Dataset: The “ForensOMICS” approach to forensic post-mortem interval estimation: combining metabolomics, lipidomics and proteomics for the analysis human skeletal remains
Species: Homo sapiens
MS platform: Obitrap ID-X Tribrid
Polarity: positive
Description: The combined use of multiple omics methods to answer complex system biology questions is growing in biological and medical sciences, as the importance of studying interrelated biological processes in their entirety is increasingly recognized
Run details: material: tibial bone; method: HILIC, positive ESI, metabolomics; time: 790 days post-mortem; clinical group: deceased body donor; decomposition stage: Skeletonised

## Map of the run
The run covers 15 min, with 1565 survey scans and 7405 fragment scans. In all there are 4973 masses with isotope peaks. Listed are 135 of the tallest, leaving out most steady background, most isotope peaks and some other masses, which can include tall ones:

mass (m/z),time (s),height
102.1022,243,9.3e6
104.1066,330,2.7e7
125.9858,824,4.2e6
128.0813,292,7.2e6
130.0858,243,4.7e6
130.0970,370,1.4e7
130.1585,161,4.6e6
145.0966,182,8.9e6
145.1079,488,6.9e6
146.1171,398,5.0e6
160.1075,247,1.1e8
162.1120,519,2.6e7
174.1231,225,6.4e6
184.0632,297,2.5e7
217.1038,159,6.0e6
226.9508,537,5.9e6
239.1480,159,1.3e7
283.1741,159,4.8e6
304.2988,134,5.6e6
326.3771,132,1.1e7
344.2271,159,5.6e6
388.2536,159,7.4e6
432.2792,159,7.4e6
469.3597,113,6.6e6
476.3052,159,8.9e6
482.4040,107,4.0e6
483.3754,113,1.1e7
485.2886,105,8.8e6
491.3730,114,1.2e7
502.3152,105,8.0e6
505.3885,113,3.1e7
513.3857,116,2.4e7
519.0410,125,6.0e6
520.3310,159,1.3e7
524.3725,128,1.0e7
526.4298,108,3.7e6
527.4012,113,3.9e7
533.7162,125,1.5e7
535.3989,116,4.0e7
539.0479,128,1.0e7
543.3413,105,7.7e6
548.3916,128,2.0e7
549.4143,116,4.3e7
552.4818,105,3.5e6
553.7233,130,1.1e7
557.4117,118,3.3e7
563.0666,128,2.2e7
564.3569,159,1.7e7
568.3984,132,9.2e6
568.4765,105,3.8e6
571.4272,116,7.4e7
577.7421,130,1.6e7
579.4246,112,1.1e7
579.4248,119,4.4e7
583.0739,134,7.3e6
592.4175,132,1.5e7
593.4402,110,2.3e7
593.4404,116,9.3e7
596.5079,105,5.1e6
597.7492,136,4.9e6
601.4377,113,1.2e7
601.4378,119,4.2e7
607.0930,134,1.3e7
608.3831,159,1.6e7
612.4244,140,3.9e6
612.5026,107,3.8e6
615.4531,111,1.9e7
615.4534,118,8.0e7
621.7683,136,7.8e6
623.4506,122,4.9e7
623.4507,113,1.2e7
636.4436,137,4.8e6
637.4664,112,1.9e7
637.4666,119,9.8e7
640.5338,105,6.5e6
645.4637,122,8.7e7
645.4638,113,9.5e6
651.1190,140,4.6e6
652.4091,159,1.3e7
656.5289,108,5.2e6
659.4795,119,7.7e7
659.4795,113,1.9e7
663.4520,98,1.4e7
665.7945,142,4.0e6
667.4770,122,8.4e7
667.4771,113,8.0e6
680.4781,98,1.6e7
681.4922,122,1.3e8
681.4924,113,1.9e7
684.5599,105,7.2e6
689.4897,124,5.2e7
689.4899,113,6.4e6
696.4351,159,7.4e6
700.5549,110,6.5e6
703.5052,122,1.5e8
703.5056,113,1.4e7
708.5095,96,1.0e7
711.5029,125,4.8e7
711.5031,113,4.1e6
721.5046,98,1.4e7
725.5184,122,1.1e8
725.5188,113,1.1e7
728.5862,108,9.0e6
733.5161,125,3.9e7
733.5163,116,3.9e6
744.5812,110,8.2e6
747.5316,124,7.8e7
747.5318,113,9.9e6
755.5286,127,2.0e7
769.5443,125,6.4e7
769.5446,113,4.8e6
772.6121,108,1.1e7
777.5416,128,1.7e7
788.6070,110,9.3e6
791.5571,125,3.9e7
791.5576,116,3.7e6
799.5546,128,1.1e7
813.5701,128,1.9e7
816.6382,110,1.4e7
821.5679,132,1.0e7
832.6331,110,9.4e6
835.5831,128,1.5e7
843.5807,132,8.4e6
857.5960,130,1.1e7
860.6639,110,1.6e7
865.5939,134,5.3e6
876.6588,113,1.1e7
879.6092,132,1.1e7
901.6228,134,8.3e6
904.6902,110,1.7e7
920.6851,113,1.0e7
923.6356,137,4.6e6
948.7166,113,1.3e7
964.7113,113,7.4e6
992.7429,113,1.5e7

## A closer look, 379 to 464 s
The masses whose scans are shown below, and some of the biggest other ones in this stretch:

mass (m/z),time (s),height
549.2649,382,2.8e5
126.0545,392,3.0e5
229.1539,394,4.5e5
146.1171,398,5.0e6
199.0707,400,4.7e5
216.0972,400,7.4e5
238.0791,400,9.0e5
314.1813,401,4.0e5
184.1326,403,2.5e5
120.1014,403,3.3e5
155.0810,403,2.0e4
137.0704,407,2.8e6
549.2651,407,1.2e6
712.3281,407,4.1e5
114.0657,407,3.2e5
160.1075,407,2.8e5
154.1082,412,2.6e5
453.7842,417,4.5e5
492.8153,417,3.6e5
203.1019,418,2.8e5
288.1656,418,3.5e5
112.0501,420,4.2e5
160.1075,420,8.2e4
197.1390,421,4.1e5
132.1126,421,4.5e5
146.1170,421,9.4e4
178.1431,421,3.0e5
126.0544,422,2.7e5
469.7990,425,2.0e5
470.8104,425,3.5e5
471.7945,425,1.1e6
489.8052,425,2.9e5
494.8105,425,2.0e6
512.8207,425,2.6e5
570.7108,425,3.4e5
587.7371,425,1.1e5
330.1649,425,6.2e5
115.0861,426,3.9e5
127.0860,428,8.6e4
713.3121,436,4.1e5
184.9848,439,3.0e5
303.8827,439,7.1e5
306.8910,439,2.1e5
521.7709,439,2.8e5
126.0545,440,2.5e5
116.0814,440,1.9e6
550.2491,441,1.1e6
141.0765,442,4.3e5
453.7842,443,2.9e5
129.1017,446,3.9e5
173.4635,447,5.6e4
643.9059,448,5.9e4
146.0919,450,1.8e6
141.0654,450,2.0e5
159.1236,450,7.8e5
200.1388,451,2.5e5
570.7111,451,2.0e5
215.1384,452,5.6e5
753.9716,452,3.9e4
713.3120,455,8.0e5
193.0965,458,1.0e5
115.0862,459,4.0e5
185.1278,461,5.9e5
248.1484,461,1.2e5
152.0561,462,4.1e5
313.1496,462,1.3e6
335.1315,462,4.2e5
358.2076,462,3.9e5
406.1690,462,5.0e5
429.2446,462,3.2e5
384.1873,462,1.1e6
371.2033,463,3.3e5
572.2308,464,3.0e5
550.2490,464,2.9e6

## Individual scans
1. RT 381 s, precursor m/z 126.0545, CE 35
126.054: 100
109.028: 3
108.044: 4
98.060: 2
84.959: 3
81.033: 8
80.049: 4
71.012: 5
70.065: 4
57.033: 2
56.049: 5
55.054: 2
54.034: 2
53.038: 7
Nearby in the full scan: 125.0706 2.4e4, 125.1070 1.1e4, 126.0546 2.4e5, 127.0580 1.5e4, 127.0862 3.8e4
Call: The ion is C6H8NO2+.
Peaks:
- 53.038 C4H5+ loss of C2H3NO2
- 54.034 C3H4N+ loss of C3H4O2
- 55.054 C4H7+ loss of C2HNO2
- 56.049 C3H6N+ loss of C3H2O2
- 57.033 C3H5O+ loss of C3H3NO
- 70.065 C4H8N+ loss of C2O2
- 71.012 C3H3O2+ loss of C3H5N
- 80.049 C5H6N+ loss of CH2O2
- 81.033 C5H5O+ loss of CH3NO
- 98.060 C5H8NO+ loss of CO
- 108.044 C6H6NO+ loss of H2O
- 109.028 C6H5O2+ loss of NH3
- 126.054 precursor

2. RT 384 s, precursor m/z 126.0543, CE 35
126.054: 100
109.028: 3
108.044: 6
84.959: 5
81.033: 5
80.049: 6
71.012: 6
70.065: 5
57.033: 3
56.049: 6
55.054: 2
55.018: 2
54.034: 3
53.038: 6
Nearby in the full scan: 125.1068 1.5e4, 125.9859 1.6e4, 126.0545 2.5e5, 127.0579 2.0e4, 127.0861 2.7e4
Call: Likely formula C6H7NO2 ([M+H]+, ion C6H8NO2+).
Peaks:
- 53.038 C4H5+ loss of C2H3NO2
- 54.034 C3H4N+ loss of C3H4O2
- 55.018 C3H3O+ loss of C3H5NO
- 55.054 C4H7+ loss of C2HNO2
- 56.049 C3H6N+ loss of C3H2O2
- 57.033 C3H5O+ loss of C3H3NO
- 70.065 C4H8N+ loss of C2O2
- 71.012 C3H3O2+ loss of C3H5N
- 80.049 C5H6N+ loss of CH2O2
- 81.033 C5H5O+ loss of CH3NO
- 108.044 C6H6NO+ loss of H2O
- 109.028 C6H5O2+ loss of NH3
- 126.054 precursor
Possible structures for C6H7NO2 [M+H]+ (probability):
- 2-methyl-4H-1,4-oxazepin-5-one, CC1=CNC(=O)C=CO1, p=0.06
- Cc1occc(=O)c1N (in silico), p=0.04
- Cc1c(N)occc1=O (in silico), p=0.03
- other, p=0.87

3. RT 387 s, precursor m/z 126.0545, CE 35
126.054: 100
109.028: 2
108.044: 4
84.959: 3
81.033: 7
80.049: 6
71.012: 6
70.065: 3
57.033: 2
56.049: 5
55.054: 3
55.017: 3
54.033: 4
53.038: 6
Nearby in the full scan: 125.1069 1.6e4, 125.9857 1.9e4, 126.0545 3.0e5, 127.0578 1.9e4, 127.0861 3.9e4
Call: Likely formula C6H7NO2 ([M+H]+, ion C6H8NO2+).
Peaks:
- 53.038 C4H5+ loss of C2H3NO2
- 54.033 C3H4N+ loss of C3H4O2
- 55.017 C3H3O+ loss of C3H5NO
- 55.054 C4H7+ loss of C2HNO2
- 56.049 C3H6N+ loss of C3H2O2
- 57.033 C3H5O+ loss of C3H3NO
- 70.065 C4H8N+ loss of C2O2
- 71.012 C3H3O2+ loss of C3H5N
- 80.049 C5H6N+ loss of CH2O2
- 81.033 C5H5O+ loss of CH3NO
- 108.044 C6H6NO+ loss of H2O
- 109.028 C6H5O2+ loss of NH3
- 126.054 precursor
Possible structures for C6H7NO2 [M+H]+ (probability):
- 2-methyl-4H-1,4-oxazepin-5-one, CC1=CNC(=O)C=CO1, p=0.06
- Cc1occc(=O)c1N (in silico), p=0.04
- Cc1c(N)occc1=O (in silico), p=0.03
- other, p=0.87

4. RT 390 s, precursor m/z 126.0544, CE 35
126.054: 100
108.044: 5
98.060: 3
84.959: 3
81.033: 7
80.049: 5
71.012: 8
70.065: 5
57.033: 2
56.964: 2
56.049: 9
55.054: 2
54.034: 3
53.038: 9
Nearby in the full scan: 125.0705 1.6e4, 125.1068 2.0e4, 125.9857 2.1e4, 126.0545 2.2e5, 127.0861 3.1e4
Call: Likely formula C6H7NO2 ([M+H]+, ion C6H8NO2+).
Peaks:
- 53.038 C4H5+ loss of C2H3NO2
- 54.034 C3H4N+ loss of C3H4O2
- 55.054 C4H7+ loss of C2HNO2
- 56.049 C3H6N+ loss of C3H2O2
- 57.033 C3H5O+ loss of C3H3NO
- 70.065 C4H8N+ loss of C2O2
- 71.012 C3H3O2+ loss of C3H5N
- 80.049 C5H6N+ loss of CH2O2
- 81.033 C5H5O+ loss of CH3NO
- 98.060 C5H8NO+ loss of CO
- 108.044 C6H6NO+ loss of H2O
- 126.054 precursor
Possible structures for C6H7NO2 [M+H]+ (probability):
- 2-methyl-4H-1,4-oxazepin-5-one, CC1=CNC(=O)C=CO1, p=0.06
- Cc1occc(=O)c1N (in silico), p=0.04
- Cc1c(N)occc1=O (in silico), p=0.03
- other, p=0.87

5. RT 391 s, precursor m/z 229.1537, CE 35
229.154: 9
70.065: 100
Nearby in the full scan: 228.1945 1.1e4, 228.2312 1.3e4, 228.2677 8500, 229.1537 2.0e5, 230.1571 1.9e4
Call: The ion is C11H21N2O3+.
Peaks:
- 70.065 C4H8N+
- 229.154 precursor
Possible structures for C11H20N2O3 [M+H]+ (probability):
- Pro-ile, CCC(C)C(NC(=O)C1CCCN1)C(=O)O, p=0.15
- other, p=0.85

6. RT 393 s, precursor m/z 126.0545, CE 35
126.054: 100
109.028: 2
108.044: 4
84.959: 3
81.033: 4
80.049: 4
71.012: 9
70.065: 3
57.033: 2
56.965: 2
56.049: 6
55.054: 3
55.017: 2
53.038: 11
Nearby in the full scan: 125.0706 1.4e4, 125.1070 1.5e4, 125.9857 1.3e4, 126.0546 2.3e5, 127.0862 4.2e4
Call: Likely formula C6H7NO2 ([M+H]+, ion C6H8NO2+).
Peaks:
- 53.038 C4H5+ loss of C2H3NO2
- 55.017 C3H3O+ loss of C3H5NO
- 55.054 C4H7+ loss of C2HNO2
- 56.049 C3H6N+ loss of C3H2O2
- 57.033 C3H5O+ loss of C3H3NO
- 70.065 C4H8N+ loss of C2O2
- 71.012 C3H3O2+ loss of C3H5N
- 80.049 C5H6N+ loss of CH2O2
- 81.033 C5H5O+ loss of CH3NO
- 108.044 C6H6NO+ loss of H2O
- 109.028 C6H5O2+ loss of NH3
- 126.054 precursor
Possible structures for C6H7NO2 [M+H]+ (probability):
- 2-methyl-4H-1,4-oxazepin-5-one, CC1=CNC(=O)C=CO1, p=0.06
- Cc1occc(=O)c1N (in silico), p=0.04
- Cc1c(N)occc1=O (in silico), p=0.03
- other, p=0.87

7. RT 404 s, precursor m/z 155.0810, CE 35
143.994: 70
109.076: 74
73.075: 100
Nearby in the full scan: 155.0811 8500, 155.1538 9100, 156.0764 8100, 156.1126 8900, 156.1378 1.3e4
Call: Likely formula C7H10N2O2 ([M+H]+, ion C7H11N2O2+). The spectrum may be mixed.
Peaks:
- 73.075 C3H9N2+ loss of C4H2O2
- 109.076 C6H9N2+ loss of CH2O2
Possible structures for C7H10N2O2 [M+H]+ (probability):
- 2-(1H-imidazol-5-yl)propan-2-yl formate, CC(C)(OC=O)c1cnc[nH]1, p=0.16
- 2-(3,5-dimethylpyrazol-1-yl)acetic acid, Cc1cc(C)n(CC(=O)O)n1, p=0.05
- other, p=0.79

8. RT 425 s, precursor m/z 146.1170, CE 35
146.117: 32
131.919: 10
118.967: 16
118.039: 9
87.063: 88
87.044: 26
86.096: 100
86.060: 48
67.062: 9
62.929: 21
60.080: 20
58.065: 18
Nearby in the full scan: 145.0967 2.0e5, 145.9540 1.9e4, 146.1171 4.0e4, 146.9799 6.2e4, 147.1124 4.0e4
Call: The ion is C7H16NO2+. Likely class: Carboxylic acids and derivatives.
Peaks:
- 58.065 C3H8N+ loss of C4H8O2
- 60.080 C3H10N+ loss of C4H6O2
- 86.060 C4H8NO+ loss of C3H8O
- 86.096 C5H12N+ loss of C2H4O2
- 87.044 C4H7O2+ loss of C3H9N
- 146.117 precursor

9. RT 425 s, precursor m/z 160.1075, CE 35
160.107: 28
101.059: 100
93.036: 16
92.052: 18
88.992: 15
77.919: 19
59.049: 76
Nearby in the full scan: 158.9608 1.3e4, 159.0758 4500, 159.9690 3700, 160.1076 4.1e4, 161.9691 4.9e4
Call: Likely formula C6H13N3O2 ([M+H]+, ion C6H14N3O2+).
Peaks:
- 59.049 C3H7O+
- 101.059 C5H9O2+ loss of CH5N3
- 160.107 precursor

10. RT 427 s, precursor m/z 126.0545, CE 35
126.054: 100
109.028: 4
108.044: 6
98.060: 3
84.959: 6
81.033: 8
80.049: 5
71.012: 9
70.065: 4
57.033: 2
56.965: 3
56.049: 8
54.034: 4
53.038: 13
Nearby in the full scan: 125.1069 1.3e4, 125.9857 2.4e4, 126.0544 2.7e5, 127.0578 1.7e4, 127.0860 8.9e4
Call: Likely formula C6H7NO2 ([M+H]+, ion C6H8NO2+).
Peaks:
- 53.038 C4H5+ loss of C2H3NO2
- 54.034 C3H4N+ loss of C3H4O2
- 56.049 C3H6N+ loss of C3H2O2
- 57.033 C3H5O+ loss of C3H3NO
- 70.065 C4H8N+ loss of C2O2
- 71.012 C3H3O2+ loss of C3H5N
- 80.049 C5H6N+ loss of CH2O2
- 81.033 C5H5O+ loss of CH3NO
- 98.060 C5H8NO+ loss of CO
- 108.044 C6H6NO+ loss of H2O
- 109.028 C6H5O2+ loss of NH3
- 126.054 precursor
Possible structures for C6H7NO2 [M+H]+ (probability):
- 2-methyl-4H-1,4-oxazepin-5-one, CC1=CNC(=O)C=CO1, p=0.06
- Cc1occc(=O)c1N (in silico), p=0.04
- Cc1c(N)occc1=O (in silico), p=0.03
- other, p=0.87

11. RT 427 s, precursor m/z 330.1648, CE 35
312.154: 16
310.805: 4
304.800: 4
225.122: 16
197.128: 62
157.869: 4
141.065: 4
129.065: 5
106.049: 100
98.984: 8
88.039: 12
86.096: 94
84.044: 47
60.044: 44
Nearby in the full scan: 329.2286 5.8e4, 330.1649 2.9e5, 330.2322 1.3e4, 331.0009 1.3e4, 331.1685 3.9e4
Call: The ion is C14H24N3O6+.
Peaks:
- 60.044 C2H6NO+
- 84.044 C4H6NO+
- 86.096 C5H12N+
- 88.039 C3H6NO2+
- 106.049 C3H8NO3+
- 129.065 C5H9N2O2+
- 197.128 C10H17N2O2+
- 225.122 C11H17N2O3+
- 312.154 C14H22N3O5+ loss of H2O
Possible structures (probability):
- Glu-Leu-Ser, CC(C)CC(NC(=O)C(N)CCC(=O)O)C(=O)NC(CO)C(=O)O as [M+H-H2O]+, p=0.12
- CC(C)CC(NC(=O)C1CCC(=O)N1)C(=O)NC(CO)C(=O)O as [M+H]+ (in silico), p=0.07
- Glu-Ile-Ser, CCC(C)C(NC(=O)C(N)CCC(=O)O)C(=O)NC(CO)C(=O)O as [M+H-H2O]+, p=0.04
- other, p=0.77

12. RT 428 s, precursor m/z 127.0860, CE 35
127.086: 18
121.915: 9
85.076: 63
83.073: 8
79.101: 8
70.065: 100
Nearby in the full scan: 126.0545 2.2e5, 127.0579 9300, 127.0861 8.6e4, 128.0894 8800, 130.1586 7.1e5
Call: The ion is C6H11N2O+.
Peaks:
- 70.065 C4H8N+ loss of C2H3NO
- 85.076 C4H9N2+ loss of C2H2O
- 127.086 precursor
Possible structures for C6H10N2O [M+H]+ (probability):
- 4-Morpholineacetonitrile, N#CCN1CCOCC1, p=0.16
- 2,6-Dimethyl-2,3,4,5-tetrahydropyridazin-3-one, CC1=NN(C)C(=O)CC1, p=0.04
- other, p=0.80

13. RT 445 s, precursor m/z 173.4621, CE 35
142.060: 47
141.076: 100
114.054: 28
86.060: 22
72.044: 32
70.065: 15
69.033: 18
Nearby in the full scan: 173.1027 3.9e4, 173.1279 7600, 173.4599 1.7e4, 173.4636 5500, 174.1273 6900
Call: No annotation. The spectrum may be mixed.

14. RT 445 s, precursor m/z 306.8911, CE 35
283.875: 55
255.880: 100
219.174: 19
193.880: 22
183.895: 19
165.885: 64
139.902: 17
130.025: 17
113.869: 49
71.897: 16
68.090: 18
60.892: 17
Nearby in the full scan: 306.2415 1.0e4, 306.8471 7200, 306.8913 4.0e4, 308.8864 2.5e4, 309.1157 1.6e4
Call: Likely inorganic or metal-containing ion.

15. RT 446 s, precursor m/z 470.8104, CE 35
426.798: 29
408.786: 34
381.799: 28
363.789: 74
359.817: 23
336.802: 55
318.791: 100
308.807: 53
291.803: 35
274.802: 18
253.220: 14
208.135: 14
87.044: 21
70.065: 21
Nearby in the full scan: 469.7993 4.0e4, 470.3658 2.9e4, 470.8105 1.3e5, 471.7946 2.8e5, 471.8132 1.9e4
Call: Likely inorganic or metal-containing ion.

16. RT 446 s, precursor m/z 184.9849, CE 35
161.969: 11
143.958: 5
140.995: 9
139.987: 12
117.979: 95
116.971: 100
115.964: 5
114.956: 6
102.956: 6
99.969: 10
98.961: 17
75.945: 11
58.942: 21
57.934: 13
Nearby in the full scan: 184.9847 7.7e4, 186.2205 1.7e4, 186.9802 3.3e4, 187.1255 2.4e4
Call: Likely inorganic or metal-containing ion.

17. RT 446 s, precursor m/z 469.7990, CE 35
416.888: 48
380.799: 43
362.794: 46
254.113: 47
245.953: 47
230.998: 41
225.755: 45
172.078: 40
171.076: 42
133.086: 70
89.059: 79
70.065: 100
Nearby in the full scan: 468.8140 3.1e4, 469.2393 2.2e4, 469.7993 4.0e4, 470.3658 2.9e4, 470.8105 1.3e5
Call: Likely inorganic or metal-containing ion. A better scan would help confirm this. The spectrum may be mixed.

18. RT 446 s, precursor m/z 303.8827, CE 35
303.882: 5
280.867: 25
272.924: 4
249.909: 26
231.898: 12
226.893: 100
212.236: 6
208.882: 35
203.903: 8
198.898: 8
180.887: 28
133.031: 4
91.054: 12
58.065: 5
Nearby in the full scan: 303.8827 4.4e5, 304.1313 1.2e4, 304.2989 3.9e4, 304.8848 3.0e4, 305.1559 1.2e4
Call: Likely inorganic or metal-containing ion.

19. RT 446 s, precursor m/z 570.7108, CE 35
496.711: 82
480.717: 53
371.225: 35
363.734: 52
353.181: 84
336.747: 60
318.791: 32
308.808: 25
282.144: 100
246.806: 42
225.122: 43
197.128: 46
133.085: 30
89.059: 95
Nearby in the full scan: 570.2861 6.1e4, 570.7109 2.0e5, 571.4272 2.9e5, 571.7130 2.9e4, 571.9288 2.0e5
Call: Likely inorganic or metal-containing ion. A better scan would help confirm this.

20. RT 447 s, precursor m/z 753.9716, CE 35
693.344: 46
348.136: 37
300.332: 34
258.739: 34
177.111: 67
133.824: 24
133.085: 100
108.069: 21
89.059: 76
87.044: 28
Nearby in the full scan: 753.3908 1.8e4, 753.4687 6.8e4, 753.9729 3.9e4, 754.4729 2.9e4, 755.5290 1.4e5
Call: No annotation. The spectrum may be mixed.

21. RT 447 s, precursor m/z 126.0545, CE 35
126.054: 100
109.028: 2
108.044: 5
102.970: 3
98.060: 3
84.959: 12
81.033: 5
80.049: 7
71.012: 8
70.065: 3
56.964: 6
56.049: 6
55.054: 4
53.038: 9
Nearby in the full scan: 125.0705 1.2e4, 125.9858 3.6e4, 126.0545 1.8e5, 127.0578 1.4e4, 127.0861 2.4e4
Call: Likely formula C6H7NO2 ([M+H]+, ion C6H8NO2+).
Peaks:
- 53.038 C4H5+ loss of C2H3NO2
- 55.054 C4H7+ loss of C2HNO2
- 56.049 C3H6N+ loss of C3H2O2
- 70.065 C4H8N+ loss of C2O2
- 71.012 C3H3O2+ loss of C3H5N
- 80.049 C5H6N+ loss of CH2O2
- 81.033 C5H5O+ loss of CH3NO
- 98.060 C5H8NO+ loss of CO
- 108.044 C6H6NO+ loss of H2O
- 109.028 C6H5O2+ loss of NH3
- 126.054 precursor
Possible structures for C6H7NO2 [M+H]+ (probability):
- 7-methyl-4H-1,4-oxazepin-5-one, CC1=CC(=O)NC=CO1, p=0.09
- 2-methyl-4H-1,4-oxazepin-5-one, CC1=CNC(=O)C=CO1, p=0.06
- Cc1occc(=O)c1N (in silico), p=0.04
- 2-methyl-1,4-oxazepin-6-ol, CC1=CN=CC(O)=CO1, p=0.03
- Cc1c(N)occc1=O (in silico), p=0.03
- other, p=0.75

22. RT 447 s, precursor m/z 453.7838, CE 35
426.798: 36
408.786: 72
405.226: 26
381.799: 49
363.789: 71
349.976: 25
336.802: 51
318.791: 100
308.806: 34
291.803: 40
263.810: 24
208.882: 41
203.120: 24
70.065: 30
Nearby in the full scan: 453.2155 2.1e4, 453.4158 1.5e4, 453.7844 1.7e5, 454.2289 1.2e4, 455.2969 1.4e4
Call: Likely inorganic or metal-containing ion.

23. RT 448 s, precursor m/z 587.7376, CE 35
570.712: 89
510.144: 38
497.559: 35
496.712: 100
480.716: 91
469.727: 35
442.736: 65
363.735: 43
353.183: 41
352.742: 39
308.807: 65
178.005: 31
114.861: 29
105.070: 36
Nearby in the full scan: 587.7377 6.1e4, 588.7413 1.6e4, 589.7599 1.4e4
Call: Likely inorganic or metal-containing ion.

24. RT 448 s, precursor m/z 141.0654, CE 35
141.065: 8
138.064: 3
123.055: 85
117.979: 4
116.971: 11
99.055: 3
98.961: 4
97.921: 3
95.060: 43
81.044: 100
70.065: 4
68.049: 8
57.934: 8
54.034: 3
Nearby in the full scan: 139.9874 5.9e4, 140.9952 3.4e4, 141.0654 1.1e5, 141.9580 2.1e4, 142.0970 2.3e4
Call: Tentatively imidazole propionate, O=C(O)CCc1c[nH]cn1 (C6H8N2O2, [M+H]+). Likely class: Azoles.
Peaks:
- 68.049 C4H6N+ loss of C2H3NO2
- 81.044 C4H5N2+ loss of C2H4O2
- 95.060 C5H7N2+ loss of CH2O2
- 123.055 C6H7N2O+ loss of H2O
- 141.065 precursor
Possible structures for C6H8N2O2 [M+H]+ (probability):
- imidazole propionate, O=C(O)CCc1c[nH]cn1, p=0.52
- 2-(1,2-dihydropyrazin-2-yl)acetic acid, O=C(O)CC1C=NC=CN1, p=0.05
- other, p=0.43

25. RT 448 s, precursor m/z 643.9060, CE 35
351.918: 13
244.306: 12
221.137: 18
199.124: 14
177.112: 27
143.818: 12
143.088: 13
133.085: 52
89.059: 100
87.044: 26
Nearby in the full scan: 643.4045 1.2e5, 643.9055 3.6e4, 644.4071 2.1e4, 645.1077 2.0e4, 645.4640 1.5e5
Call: Unknown. The spectrum may be mixed.

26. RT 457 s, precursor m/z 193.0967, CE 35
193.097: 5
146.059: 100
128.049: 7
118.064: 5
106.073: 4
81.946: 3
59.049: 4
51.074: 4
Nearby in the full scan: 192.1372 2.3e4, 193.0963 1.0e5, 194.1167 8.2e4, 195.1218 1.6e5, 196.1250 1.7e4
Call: Likely formula C10H12N2O2 ([M+H]+, ion C10H13N2O2+).
Peaks:
- 59.049 C3H7O+
- 118.064 C8H8N+ loss of C2H5NO2
- 128.049 C9H6N+
- 146.059 C9H8NO+ loss of CH5NO
- 193.097 precursor

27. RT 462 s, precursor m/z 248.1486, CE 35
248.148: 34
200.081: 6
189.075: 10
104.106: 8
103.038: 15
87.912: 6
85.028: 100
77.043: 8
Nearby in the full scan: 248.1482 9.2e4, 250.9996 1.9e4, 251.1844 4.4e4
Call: The ion is C11H22NO5+. Likely class: Fatty Acyls.
Peaks:
- 85.028 C4H5O2+
- 103.038 C4H7O3+
- 104.106 C5H14NO+
- 189.075 C8H13O5+ loss of C3H9N
- 248.148 precursor

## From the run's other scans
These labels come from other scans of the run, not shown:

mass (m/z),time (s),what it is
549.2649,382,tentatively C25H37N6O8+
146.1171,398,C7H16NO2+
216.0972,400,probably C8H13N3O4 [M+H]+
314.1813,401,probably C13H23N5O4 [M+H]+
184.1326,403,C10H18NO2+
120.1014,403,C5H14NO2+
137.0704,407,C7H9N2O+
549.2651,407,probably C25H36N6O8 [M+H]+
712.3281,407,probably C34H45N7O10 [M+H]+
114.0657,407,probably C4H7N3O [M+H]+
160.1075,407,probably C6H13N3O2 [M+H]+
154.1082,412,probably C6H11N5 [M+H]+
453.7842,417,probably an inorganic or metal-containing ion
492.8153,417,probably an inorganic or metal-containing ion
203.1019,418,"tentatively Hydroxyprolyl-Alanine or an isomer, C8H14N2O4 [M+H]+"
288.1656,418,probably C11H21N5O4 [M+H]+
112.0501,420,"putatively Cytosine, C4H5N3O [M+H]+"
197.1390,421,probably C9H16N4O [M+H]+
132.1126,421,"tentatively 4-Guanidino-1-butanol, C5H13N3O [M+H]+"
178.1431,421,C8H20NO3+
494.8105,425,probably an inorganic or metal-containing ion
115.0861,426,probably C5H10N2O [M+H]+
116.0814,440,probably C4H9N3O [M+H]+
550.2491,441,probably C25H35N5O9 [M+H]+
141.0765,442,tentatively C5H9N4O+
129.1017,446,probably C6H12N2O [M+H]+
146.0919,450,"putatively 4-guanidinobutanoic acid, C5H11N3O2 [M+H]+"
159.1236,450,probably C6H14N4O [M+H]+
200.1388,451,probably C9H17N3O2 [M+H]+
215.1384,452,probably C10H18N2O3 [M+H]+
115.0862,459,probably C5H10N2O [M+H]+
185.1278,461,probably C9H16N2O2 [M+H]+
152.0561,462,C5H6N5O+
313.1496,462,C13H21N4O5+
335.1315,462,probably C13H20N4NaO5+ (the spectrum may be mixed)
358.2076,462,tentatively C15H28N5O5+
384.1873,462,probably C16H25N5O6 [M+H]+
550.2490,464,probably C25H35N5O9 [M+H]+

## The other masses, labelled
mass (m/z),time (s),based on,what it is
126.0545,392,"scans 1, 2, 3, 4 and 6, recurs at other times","probably C6H7NO2 [M+H]+ (perhaps background, or a peak's tail)"
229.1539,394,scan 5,C11H21N2O3+
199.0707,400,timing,probably [M+H-NH3]+ of the molecule that gives 216.0972 (C8H13N3O4)
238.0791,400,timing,probably [M+Na]+ of the molecule that gives 216.0972 (C8H13N3O4)
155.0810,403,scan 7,probably C7H10N2O2 [M+H]+ (the spectrum may be mixed)
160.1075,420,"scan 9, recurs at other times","probably C6H13N3O2 [M+H]+ (perhaps background, or a peak's tail)"
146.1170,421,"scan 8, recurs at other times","C7H16NO2+ (perhaps background, or a peak's tail)"
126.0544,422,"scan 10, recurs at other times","probably C6H7NO2 [M+H]+ (perhaps background, or a peak's tail)"
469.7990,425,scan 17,probably an inorganic or metal-containing ion
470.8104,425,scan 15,probably an inorganic or metal-containing ion
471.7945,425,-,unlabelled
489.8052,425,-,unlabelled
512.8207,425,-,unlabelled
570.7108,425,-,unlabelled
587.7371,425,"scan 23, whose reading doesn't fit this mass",unlabelled
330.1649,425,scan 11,C14H24N3O6+
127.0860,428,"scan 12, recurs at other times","C6H11N2O+ (perhaps background, or a peak's tail)"
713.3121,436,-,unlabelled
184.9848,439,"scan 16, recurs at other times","probably an inorganic or metal-containing ion (perhaps background, or a peak's tail)"
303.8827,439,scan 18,probably an inorganic or metal-containing ion
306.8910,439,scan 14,probably an inorganic or metal-containing ion
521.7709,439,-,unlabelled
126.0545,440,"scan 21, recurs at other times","probably C6H7NO2 [M+H]+ (perhaps background, or a peak's tail)"
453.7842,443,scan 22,probably an inorganic or metal-containing ion
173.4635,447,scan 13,unlabelled
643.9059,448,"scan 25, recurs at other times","unlabelled (perhaps background, or a peak's tail)"
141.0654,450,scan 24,"tentatively imidazole propionate, C6H8N2O2 [M+H]+"
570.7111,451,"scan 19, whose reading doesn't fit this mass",unlabelled
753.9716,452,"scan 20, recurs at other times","unlabelled (perhaps background, or a peak's tail)"
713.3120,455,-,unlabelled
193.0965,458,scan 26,probably C10H12N2O2 [M+H]+
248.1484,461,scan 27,C11H22NO5+
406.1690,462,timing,probably [M+Na]+ of the molecule that gives 384.1873 (C16H25N5O6)
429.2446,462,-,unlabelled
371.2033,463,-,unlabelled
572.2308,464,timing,probably [M+Na]+ of the molecule that gives 550.2490 (C25H35N5O9)

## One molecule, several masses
- At 400 s, 3 masses probably come from one molecule, C8H13N3O4: 216.0972 [M+H]+, 238.0791 [M+Na]+ and 199.0707 [M+H-NH3]+.
- At 462 s, 2 masses probably come from one molecule, C16H25N5O6: 384.1873 [M+H]+ and 406.1690 [M+Na]+.
- At 464 s, 2 masses probably come from one molecule, C25H35N5O9: 550.2490 [M+H]+ and 572.2308 [M+Na]+.